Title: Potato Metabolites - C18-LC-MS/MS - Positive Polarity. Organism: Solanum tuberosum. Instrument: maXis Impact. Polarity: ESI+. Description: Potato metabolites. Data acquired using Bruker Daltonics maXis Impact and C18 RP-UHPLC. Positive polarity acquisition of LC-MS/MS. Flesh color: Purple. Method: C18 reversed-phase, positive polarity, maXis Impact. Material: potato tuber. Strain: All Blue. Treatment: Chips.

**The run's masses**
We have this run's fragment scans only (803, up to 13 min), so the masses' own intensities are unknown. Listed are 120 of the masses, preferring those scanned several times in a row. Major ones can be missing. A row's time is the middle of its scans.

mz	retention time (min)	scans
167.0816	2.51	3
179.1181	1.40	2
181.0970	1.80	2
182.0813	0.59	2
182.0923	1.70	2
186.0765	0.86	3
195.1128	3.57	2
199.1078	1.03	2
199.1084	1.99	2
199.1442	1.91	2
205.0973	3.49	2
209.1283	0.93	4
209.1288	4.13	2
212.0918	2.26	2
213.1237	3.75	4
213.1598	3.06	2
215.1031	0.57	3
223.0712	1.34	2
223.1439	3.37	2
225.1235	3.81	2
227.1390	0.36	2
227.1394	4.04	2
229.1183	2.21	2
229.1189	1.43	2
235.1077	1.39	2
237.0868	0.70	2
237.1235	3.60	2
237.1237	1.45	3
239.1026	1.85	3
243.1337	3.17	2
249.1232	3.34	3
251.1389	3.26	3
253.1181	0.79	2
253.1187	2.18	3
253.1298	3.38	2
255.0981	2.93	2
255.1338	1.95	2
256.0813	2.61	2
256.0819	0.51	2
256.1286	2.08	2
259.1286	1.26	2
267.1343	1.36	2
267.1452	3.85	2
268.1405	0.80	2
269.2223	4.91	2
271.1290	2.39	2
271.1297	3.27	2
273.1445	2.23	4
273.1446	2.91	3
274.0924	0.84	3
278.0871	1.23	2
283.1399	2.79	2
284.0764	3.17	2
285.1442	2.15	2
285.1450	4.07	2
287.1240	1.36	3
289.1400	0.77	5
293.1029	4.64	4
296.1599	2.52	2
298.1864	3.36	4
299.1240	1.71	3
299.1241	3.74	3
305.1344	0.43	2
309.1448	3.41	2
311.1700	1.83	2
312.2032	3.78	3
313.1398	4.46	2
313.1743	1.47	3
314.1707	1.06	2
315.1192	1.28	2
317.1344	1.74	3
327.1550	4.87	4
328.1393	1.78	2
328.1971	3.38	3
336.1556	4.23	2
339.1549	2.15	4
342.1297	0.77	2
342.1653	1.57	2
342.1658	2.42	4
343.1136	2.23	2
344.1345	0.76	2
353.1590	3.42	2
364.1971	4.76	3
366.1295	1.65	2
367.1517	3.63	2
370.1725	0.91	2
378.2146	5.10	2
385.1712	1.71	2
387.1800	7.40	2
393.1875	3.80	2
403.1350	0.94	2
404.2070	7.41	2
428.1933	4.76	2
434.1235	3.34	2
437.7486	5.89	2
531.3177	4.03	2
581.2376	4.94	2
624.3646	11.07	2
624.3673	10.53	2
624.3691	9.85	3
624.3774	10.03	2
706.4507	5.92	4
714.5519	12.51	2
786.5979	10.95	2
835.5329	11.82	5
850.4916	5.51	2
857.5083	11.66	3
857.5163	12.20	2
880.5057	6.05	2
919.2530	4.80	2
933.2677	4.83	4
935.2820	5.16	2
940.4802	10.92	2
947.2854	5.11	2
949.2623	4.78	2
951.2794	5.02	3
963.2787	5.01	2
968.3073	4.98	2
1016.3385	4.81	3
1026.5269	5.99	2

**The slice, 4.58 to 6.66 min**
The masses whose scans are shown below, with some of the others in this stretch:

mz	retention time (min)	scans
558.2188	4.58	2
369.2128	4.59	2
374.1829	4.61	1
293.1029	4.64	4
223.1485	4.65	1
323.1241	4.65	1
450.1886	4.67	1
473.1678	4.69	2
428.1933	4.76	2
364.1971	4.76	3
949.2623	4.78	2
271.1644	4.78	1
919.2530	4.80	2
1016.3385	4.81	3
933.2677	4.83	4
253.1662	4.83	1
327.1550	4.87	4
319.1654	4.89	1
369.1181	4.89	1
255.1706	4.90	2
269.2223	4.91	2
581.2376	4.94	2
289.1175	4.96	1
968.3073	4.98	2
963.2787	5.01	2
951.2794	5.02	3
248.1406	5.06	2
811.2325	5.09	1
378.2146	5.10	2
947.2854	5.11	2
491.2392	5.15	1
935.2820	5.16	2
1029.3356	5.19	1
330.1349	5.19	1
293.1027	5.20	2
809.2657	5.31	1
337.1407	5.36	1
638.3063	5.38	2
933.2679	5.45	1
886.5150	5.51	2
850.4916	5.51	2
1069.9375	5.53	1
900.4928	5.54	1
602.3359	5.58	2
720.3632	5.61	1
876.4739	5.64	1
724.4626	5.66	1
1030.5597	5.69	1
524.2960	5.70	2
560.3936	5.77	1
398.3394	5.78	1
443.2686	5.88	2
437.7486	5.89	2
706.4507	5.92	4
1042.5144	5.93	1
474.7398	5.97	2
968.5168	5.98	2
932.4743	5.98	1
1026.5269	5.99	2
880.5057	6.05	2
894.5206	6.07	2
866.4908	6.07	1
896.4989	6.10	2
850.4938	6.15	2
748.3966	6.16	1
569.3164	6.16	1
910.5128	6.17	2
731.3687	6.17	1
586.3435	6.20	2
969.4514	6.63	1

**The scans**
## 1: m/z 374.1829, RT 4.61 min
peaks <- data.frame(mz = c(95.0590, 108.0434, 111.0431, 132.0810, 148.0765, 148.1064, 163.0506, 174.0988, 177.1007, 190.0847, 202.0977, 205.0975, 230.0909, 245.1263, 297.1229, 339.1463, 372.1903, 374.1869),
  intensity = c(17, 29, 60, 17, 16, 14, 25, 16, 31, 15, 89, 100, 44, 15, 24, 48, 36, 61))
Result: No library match. No formula scored well. Mass differences fit H2O + NH3 to 339.1463. Small ions: 132.0810 C9H10N+.

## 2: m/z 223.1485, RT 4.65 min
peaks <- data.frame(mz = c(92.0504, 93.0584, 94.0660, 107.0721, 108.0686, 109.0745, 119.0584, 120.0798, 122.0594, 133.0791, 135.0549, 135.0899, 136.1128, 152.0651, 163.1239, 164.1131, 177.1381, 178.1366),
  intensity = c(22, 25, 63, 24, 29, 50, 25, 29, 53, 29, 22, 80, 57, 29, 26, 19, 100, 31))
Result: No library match. No formula scored well.

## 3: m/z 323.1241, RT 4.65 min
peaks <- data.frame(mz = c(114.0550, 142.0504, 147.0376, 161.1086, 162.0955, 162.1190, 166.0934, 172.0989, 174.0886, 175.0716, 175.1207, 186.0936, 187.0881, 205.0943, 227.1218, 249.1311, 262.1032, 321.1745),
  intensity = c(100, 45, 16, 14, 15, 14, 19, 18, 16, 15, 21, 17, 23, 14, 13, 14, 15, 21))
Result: Tentative composition C15H19N2O6+.

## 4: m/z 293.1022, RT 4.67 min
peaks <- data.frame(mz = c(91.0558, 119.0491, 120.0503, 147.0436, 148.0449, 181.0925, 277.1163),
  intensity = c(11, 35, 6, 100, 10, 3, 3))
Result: Composition C15H17O6+; not identified further. (p = 0.93). Likely class: Cinnamic acids and derivatives. This scan alone may not settle the call.
Assigned peaks:
- 119.0491 = C8H7O+
- 147.0436 = C9H7O2+
Chance of each structure:
- O=C(C=Cc1ccc(O)cc1)OC1COC2C(O)COC12 as [M+H]+ 0.10
- CC1OC(O)C(OC(=O)C=Cc2ccc(O)cc2)C(O)C1O as [M+H-H2O]+ (in silico) 0.06
- none of these 0.84

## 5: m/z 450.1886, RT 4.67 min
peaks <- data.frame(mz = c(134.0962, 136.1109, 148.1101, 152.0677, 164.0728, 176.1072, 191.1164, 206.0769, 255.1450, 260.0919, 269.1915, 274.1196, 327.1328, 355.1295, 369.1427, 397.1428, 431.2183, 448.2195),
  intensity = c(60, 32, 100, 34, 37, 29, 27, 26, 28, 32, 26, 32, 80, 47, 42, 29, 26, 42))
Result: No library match. No formula scored well. Small ions: 134.0962 C9H12N+.

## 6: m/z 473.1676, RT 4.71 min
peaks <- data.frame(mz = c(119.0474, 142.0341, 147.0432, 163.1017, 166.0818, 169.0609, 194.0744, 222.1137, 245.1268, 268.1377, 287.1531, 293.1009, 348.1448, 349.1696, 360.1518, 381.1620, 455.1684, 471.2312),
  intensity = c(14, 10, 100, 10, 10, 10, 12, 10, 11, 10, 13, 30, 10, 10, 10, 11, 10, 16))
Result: Tentative composition C21H29O12+.

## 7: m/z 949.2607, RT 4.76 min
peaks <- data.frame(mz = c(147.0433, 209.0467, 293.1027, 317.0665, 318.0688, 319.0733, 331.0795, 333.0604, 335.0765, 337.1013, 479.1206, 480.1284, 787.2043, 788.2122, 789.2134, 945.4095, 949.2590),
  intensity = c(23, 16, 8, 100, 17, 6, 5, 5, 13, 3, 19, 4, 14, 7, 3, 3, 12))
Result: [M]+ of C43H49O24; a weak lead is COc1cc(-c2[o+]c3cc(O)cc(OC4OC(CO)C(O)C(O)C4O)c3cc2OC2OC(COC3OC(C)C(OC(=O)C=Cc4ccc(O)c(O)c4)C(O)C3O)C(O)C(O)C2O)cc(O)c1O or something close to it. (p = 0.52). Likely class: Flavonoids.
Assigned peaks:
- 147.0433 = C9H7O2+
- 293.1027 = C15H17O6+
- 317.0665 = C16H13O7+
- 331.0795 = C17H15O7+
- 333.0604 = C16H13O8+
- 335.0765 = C16H15O8+
- 787.2043 = C37H39O19+
- 949.2590 = C43H49O24+ (precursor)
Chance of each structure for C43H49O24 [M]+:
- COc1cc(-c2[o+]c3cc(O)cc(OC4OC(CO)C(O)C(O)C4O)c3cc2OC2OC(COC3OC(C)C(OC(=O)C=Cc4ccc(O)c(O)c4)C(O)C3O)C(O)C(O)C2O)cc(O)c1O 0.38
- COc1cc(-c2[o+]c3cc(O)cc(OC4OC(CO)C(O)C(O)C4O)c3cc2OC2OC(COC3OC(C)C(O)C(O)C3O)C(O)C(OC(=O)C=Cc3ccc(O)c(O)c3)C2O)cc(O)c1O 0.06
- none of these 0.56

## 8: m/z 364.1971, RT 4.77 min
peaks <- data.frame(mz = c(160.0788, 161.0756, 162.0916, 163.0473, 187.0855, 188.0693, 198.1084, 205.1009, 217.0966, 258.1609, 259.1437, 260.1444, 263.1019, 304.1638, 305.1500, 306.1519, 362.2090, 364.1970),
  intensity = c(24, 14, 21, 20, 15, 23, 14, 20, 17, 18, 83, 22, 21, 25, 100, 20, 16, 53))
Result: Likely formula C17H25N5O4 ([M+H]+, ion C17H26N5O4+). (p = 0.83).
Assigned peaks:
- 162.0916 = C10H12NO+
- 187.0855 = C11H11N2O+
- 217.0966 = C12H13N2O2+
- 258.1609 = C15H20N3O+
- 259.1437 = C15H19N2O2+
- 263.1019 = C13H15N2O4+
- 304.1638 = C16H22N3O3+
- 305.1500 = C16H21N2O4+
- 364.1970 = C17H26N5O4+ (precursor)

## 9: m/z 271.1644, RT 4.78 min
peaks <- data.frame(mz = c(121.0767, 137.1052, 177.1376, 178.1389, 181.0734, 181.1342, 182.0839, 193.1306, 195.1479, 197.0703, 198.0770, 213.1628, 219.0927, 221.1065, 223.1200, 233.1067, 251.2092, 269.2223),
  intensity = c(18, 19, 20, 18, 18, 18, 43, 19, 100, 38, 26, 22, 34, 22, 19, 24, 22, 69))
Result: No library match. No formula scored well.

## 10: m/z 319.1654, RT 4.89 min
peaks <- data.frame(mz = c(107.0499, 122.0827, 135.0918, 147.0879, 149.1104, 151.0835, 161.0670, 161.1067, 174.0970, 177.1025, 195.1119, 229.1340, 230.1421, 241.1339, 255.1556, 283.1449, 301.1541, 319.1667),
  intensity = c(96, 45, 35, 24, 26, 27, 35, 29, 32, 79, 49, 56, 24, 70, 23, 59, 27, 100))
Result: Tentative composition C17H23N2O4+. (p = 0.68).
Assigned peaks:
- 107.0499 = C7H7O+
- 122.0827 = C7H10N2+•
- 135.0918 = C8H11N2+
- 161.1067 = C10H13N2+
- 177.1025 = C10H13N2O+
- 195.1119 = C10H15N2O2+
- 229.1340 = C14H17N2O+
- 230.1421 = C14H18N2O+•
- 241.1339 = C15H17N2O+
- 283.1449 = C17H19N2O2+
- 301.1541 = C17H21N2O3+
- 319.1667 = C17H23N2O4+ (precursor)

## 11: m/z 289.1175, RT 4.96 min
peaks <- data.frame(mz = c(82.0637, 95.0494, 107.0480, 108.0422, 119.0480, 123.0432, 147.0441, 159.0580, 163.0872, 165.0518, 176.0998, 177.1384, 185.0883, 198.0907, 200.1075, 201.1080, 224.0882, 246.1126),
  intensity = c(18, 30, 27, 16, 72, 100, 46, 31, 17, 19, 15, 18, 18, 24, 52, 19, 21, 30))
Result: Tentative composition C15H17N2O4+. (p = 0.57).
Assigned peaks:
- 95.0494 = C6H7O+
- 107.0480 = C7H7O+
- 119.0480 = C8H7O+
- 123.0432 = C7H7O2+
- 147.0441 = C9H7O2+
- 163.0872 = C9H11N2O+
- 198.0907 = C13H12NO+
- 200.1075 = C13H14NO+
- 246.1126 = C14H16NO3+

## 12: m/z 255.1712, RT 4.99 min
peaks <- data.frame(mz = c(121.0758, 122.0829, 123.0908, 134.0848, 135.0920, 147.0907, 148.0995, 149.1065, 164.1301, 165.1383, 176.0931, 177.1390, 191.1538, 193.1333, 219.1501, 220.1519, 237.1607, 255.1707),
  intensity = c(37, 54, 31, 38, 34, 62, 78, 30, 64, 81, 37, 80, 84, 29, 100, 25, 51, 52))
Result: Likely formula C13H22N2O3 ([M+H]+, ion C13H23N2O3+). (p = 0.78).
Assigned peaks:
- 121.0758 = C7H9N2+
- 122.0829 = C7H10N2+•
- 123.0908 = C7H11N2+
- 134.0848 = C8H10N2+•
- 135.0920 = C8H11N2+
- 148.0995 = C9H12N2+•
- 149.1065 = C9H13N2+
- 164.1301 = C10H16N2+•
- 165.1383 = C10H17N2+
- 176.0931 = C10H12N2O+•
- 177.1390 = C11H17N2+
- 191.1538 = C12H19N2+
- 193.1333 = C11H17N2O+
- 219.1501 = C13H19N2O+
- 237.1607 = C13H21N2O2+
- 255.1707 = C13H23N2O3+ (precursor)

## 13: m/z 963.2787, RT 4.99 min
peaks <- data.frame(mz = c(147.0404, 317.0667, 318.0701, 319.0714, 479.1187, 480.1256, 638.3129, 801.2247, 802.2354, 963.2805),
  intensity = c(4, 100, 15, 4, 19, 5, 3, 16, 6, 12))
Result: [M]+ of C44H51O24; a weak lead is COc1cc(C=CC(=O)OC2C(C)OC(OCC3OC(Oc4cc5c(OC6OC(CO)C(O)C(O)C6O)cc(O)cc5[o+]c4-c4cc(O)c(O)c(OC)c4)C(O)C(O)C3O)C(O)C2O)ccc1O or something close to it. (p = 0.53). Likely class: Flavonoids.
Assigned peaks:
- 317.0667 = C16H13O7+
- 479.1187 = C22H23O12+
- 801.2247 = C38H41O19+
- 963.2805 = C44H51O24+ (precursor)
Chance of each structure for C44H51O24 [M]+:
- COc1cc(C=CC(=O)OC2C(C)OC(OCC3OC(Oc4cc5c(OC6OC(CO)C(O)C(O)C6O)cc(O)cc5[o+]c4-c4cc(O)c(O)c(OC)c4)C(O)C(O)C3O)C(O)C2O)ccc1O 0.33
- COc1ccc(C=CC(=O)OC2C(C)OC(OCC3OC(Oc4cc5c(OC6OC(CO)C(O)C(O)C6O)cc(O)cc5[o+]c4-c4cc(O)c(O)c(OC)c4)C(O)C(O)C3O)C(O)C2O)cc1O 0.04
- COc1cc(C=CC(=O)OC2C(O)C(C)OC(OC3C(CO)OC(Oc4cc5c(OC6OC(CO)C(O)C(O)C6O)cc(O)cc5[o+]c4-c4cc(O)c(O)c(OC)c4)C(O)C3O)C2O)ccc1O 0.04
- none of these 0.59

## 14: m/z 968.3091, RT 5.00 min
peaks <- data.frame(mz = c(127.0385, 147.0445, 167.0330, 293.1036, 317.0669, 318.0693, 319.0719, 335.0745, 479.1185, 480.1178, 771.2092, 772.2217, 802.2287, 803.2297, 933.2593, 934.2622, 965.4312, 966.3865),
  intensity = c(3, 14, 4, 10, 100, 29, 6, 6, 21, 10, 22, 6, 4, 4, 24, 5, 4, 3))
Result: Tentative composition C43H54NO24+. (p = 0.54).
Assigned peaks:
- 147.0445 = C9H7O2+
- 167.0330 = C8H7O4+
- 293.1036 = C15H17O6+
- 317.0669 = C16H13O7+
- 335.0745 = C16H15O8+
- 479.1185 = C22H23O12+
- 480.1178 = C14H26NO17+
- 771.2092 = C37H39O18+
- 772.2217 = C40H38NO15+
- 933.2593 = C43H49O23+

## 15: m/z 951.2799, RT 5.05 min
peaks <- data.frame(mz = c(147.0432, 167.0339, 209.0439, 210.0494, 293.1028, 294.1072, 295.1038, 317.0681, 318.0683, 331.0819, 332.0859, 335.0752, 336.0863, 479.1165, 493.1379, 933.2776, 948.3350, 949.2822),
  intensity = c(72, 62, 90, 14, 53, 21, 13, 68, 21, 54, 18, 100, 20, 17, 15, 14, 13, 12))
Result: Likely formula C43H50O24 ([M+H]+, ion C43H51O24+). (p = 0.77). Likely class: Flavonoids.
Assigned peaks:
- 147.0432 = C9H7O2+
- 167.0339 = C8H7O4+
- 209.0439 = C10H9O5+
- 293.1028 = C15H17O6+
- 295.1038 = C11H19O9+
- 331.0819 = C17H15O7+
- 335.0752 = C16H15O8+
- 336.0863 = C16H16O8+•
- 479.1165 = C22H23O12+
- 493.1379 = C16H29O17+

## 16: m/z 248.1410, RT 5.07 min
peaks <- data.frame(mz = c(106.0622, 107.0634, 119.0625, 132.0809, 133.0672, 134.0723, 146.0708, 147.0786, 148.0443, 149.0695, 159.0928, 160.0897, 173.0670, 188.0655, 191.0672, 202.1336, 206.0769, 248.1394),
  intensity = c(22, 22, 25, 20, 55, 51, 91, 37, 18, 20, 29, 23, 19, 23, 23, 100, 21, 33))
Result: Tentative composition C13H18N3O2+. This scan alone may not settle the call.

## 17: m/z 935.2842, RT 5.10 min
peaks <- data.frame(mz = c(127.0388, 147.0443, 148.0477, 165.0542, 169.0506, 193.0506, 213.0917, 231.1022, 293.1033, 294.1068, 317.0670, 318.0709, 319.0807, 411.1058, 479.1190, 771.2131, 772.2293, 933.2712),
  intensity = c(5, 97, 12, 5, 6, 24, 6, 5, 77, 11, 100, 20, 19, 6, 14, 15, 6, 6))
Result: Tentative composition C43H51O23+. (p = 0.58).
Assigned peaks:
- 127.0388 = C6H7O3+
- 147.0443 = C9H7O2+
- 165.0542 = C9H9O3+
- 169.0506 = C8H9O4+
- 193.0506 = C10H9O4+
- 213.0917 = C14H13O2+
- 231.1022 = C14H15O3+
- 293.1033 = C15H17O6+
- 317.0670 = C16H13O7+
- 319.0807 = C16H15O7+
- 411.1058 = C22H19O8+
- 479.1190 = C22H23O12+

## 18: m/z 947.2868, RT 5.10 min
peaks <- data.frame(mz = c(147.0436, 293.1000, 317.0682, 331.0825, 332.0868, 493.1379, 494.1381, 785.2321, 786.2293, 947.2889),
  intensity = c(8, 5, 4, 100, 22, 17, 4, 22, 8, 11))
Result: [M]+ of C44H51O23; a weak lead is Malvidin-3-(p-coumaroyl)-rutinoside-5-glucoside, COc1cc(-c2[o+]c3cc(O)cc(OC4OC(CO)C(O)C(O)C4O)c3cc2OC2OC(COC3OC(C)C(OC(=O)C=Cc4ccc(O)cc4)C(O)C3O)C(O)C(O)C2O)cc(OC)c1O or something close to it. (p = 0.52). Likely class: Flavonoids.
Assigned peaks:
- 147.0436 = C9H7O2+
- 293.1000 = C15H17O6+
- 331.0825 = C17H15O7+
- 493.1379 = C16H29O17+
- 947.2889 = C44H51O23+ (precursor)

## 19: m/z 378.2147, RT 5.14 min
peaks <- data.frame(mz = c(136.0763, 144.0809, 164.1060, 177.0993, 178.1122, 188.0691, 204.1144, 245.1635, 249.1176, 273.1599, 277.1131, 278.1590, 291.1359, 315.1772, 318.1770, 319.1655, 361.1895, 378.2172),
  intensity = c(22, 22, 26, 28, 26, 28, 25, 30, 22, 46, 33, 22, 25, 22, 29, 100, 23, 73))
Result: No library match. No formula scored well. Mass differences fit NH3 to 361.1895. Small ions: 144.0809 C10H10N+, 136.0763 C8H10NO+. Possible markers: 136.0763 (tyrosine immonium).

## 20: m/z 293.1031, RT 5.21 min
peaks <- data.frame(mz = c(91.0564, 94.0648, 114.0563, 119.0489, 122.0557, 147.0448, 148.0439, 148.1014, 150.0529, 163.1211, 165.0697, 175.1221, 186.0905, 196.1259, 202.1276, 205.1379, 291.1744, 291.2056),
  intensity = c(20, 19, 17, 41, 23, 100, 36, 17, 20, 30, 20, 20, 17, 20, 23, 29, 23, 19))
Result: Tentative composition C15H17O6+. This scan alone may not settle the call. Much of the strong signal is not assigned to this ion.

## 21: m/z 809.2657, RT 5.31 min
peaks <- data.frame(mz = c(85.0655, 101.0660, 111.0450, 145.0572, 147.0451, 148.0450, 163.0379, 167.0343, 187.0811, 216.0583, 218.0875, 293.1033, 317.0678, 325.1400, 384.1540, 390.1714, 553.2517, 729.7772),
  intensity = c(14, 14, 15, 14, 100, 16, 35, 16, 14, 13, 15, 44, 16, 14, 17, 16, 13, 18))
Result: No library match. No formula scored well. Small ions: 111.0450 C6H7O2+, 85.0655 C5H9O+.

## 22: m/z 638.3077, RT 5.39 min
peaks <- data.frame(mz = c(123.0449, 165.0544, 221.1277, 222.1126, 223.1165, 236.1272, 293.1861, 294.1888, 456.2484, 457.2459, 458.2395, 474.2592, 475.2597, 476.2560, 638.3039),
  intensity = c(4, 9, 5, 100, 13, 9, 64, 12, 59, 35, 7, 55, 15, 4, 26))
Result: [M+H]+ of C34H43N3O9; best candidate, uncertain: O=C(CCc1ccc(O)c(O)c1)NCCCCN(CCCNC(=O)CCc1ccc(O)c(O)c1)C(=O)CCc1ccc(O)c(O)c1. (p = 0.59). Likely class: Phenols.
Assigned peaks:
- 165.0544 = C9H9O3+
- 221.1277 = C12H17N2O2+
- 222.1126 = C12H16NO3+
- 236.1272 = C13H18NO3+
- 293.1861 = C16H25N2O3+
- 456.2484 = C25H34N3O5+
- 458.2395 = C22H36NO9+
- 474.2592 = C25H36N3O6+
- 476.2560 = C28H34N3O4+
- 638.3039 = C34H44N3O9+ (precursor)
Chance of each structure for C34H43N3O9 [M+H]+:
- O=C(CCc1ccc(O)c(O)c1)NCCCCN(CCCNC(=O)CCc1ccc(O)c(O)c1)C(=O)CCc1ccc(O)c(O)c1 0.59
- none of these 0.41

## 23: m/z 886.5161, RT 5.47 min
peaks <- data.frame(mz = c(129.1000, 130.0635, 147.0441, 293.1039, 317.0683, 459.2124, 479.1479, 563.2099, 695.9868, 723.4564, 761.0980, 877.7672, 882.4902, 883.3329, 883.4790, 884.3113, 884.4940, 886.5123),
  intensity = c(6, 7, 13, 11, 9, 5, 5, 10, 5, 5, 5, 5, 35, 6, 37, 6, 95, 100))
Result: Tentative composition C45H76NO16+. This spectrum alone may not be enough to confirm it.

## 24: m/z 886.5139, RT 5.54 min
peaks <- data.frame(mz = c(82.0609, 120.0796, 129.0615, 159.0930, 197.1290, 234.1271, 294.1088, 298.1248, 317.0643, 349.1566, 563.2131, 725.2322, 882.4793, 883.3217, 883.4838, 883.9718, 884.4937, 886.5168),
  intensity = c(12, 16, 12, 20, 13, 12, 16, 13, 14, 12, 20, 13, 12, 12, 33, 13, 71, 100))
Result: Tentative composition C45H76NO16+. This spectrum alone may not be enough to confirm it.

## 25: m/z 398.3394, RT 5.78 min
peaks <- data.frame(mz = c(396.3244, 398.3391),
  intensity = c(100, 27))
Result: Composition C27H44NO+; not identified further.

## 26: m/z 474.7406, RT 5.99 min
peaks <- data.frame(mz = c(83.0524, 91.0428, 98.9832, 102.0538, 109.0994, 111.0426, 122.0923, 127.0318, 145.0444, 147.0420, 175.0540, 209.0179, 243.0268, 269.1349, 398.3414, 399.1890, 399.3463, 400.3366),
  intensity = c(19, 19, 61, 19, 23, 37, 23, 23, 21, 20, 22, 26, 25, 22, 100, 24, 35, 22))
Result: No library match. No formula scored well. Small ions: 102.0538 C4H8NO2+.

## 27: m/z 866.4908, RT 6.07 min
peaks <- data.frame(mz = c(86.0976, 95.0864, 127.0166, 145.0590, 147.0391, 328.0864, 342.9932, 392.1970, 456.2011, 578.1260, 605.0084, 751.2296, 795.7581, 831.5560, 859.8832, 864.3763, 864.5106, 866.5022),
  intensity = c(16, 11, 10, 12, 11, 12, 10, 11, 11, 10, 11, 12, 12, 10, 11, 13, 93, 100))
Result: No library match. No formula scored well. Small ions: 95.0864 C7H11+, 86.0976 C5H12N+. Possible markers: 86.0976 (leucine or isoleucine immonium).

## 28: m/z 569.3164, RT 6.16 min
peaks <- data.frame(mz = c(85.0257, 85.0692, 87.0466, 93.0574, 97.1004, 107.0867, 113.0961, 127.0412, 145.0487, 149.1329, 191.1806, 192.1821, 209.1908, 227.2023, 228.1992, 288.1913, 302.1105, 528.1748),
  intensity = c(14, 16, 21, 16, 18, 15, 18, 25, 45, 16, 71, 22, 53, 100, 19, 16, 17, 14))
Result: Tentative composition C26H49O13+.

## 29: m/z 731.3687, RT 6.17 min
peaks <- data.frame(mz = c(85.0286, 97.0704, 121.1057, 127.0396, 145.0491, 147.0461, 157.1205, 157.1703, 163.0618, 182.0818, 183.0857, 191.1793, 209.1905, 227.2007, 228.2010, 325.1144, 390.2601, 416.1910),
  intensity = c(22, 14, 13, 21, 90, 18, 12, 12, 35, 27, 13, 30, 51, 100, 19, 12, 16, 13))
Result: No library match. No formula scored well. Small ions: 157.1703 C9H21N2+, 127.0396 C6H7O3+, 85.0286 C4H5O2+.

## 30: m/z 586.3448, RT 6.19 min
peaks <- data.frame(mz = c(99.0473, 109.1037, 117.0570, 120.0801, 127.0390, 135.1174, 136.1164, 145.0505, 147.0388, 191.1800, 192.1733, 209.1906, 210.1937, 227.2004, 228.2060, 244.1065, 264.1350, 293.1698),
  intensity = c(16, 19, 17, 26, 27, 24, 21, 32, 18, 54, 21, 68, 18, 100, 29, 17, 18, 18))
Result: Tentative composition C26H52NO13+. (p = 0.64).
Assigned peaks:
- 127.0390 = C6H7O3+
- 135.1174 = C10H15+
- 145.0505 = C6H9O4+
- 191.1800 = C14H23+
- 192.1733 = C13H22N+
- 209.1906 = C14H25O+
- 227.2004 = C14H27O2+
- 264.1350 = C15H20O4+•

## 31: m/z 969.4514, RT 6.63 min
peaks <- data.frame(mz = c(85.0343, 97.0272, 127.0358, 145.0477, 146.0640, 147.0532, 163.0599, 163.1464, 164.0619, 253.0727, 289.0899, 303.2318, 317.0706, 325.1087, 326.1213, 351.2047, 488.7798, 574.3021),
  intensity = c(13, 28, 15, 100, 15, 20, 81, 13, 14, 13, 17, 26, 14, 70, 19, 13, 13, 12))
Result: Tentative composition C44H73O23+.

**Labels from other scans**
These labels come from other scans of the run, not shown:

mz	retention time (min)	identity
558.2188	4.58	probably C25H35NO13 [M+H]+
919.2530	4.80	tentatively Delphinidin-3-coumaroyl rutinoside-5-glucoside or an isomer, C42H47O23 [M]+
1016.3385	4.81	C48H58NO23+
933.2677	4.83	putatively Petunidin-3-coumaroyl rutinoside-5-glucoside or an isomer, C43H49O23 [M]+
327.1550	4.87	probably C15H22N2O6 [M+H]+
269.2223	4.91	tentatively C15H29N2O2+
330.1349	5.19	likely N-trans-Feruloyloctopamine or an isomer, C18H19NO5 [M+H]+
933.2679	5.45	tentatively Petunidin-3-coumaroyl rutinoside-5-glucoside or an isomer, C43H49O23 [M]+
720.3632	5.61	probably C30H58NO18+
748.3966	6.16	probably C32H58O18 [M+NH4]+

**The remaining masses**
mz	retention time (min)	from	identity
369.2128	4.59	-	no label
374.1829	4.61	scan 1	no label
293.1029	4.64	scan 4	probably C15H17O6+
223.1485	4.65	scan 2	no label
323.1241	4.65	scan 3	tentatively C15H19N2O6+
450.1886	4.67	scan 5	no label
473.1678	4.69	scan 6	tentatively C21H29O12+
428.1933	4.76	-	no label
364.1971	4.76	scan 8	probably C17H25N5O4 [M+H]+
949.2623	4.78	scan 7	tentatively COc1cc(-c2[o+]c3cc(O)cc(OC4OC(CO)C(O)C(O)C4O)c3cc2OC2OC(COC3OC(C)C(OC(=O)C=Cc4ccc(O)c(O)c4)C(O)C3O)C(O)C(O)C2O)cc(O)c1O or an isomer, C43H49O24 [M]+
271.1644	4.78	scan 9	no label
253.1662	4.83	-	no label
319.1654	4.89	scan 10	tentatively C17H23N2O4+
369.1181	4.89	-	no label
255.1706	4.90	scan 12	probably C13H22N2O3 [M+H]+
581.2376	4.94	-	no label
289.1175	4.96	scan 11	tentatively C15H17N2O4+
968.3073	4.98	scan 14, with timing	probably [M+NH4]+ of the molecule that gives 951.2794 (C43H50O24)
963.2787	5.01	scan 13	tentatively COc1cc(C=CC(=O)OC2C(C)OC(OCC3OC(Oc4cc5c(OC6OC(CO)C(O)C(O)C6O)cc(O)cc5[o+]c4-c4cc(O)c(O)c(OC)c4)C(O)C(O)C3O)C(O)C2O)ccc1O or an isomer, C44H51O24 [M]+
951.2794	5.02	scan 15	probably C43H50O24 [M+H]+
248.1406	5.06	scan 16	tentatively C13H18N3O2+
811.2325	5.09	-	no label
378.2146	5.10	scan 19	no label
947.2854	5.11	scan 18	tentatively Malvidin-3-(p-coumaroyl)-rutinoside-5-glucoside or an isomer, C44H51O23 [M]+
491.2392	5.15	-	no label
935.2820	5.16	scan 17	tentatively C43H51O23+
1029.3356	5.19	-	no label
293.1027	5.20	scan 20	tentatively C15H17O6+ (the spectrum may be mixed)
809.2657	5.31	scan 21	no label
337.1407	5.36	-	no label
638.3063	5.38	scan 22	tentatively O=C(CCc1ccc(O)c(O)c1)NCCCCN(CCCNC(=O)CCc1ccc(O)c(O)c1)C(=O)CCc1ccc(O)c(O)c1, C34H43N3O9 [M+H]+
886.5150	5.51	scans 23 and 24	tentatively C45H76NO16+
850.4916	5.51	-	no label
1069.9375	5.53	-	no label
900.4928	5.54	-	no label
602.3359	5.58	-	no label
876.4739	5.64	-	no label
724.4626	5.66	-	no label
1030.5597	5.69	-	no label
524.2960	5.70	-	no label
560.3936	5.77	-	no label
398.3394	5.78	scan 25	probably C27H44NO+
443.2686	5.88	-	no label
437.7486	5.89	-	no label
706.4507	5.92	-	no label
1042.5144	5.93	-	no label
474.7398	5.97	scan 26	no label
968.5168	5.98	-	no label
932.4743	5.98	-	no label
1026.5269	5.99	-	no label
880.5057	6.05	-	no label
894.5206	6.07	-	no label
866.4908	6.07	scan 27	no label
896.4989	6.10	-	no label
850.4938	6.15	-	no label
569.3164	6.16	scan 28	tentatively C26H49O13+
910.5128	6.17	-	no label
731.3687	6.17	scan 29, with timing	probably [M+H]+ of the molecule that gives 748.3966 (C32H58O18)
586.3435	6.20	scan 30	tentatively C26H52NO13+
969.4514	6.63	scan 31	tentatively C44H73O23+

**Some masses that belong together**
- At 5.02 min, 2 masses probably come from one molecule, C43H50O24: 951.2794 [M+H]+ and 968.3073 [M+NH4]+.
- At 6.16 min, 2 masses probably come from one molecule, C32H58O18: 748.3966 [M+NH4]+ and 731.3687 [M+H]+.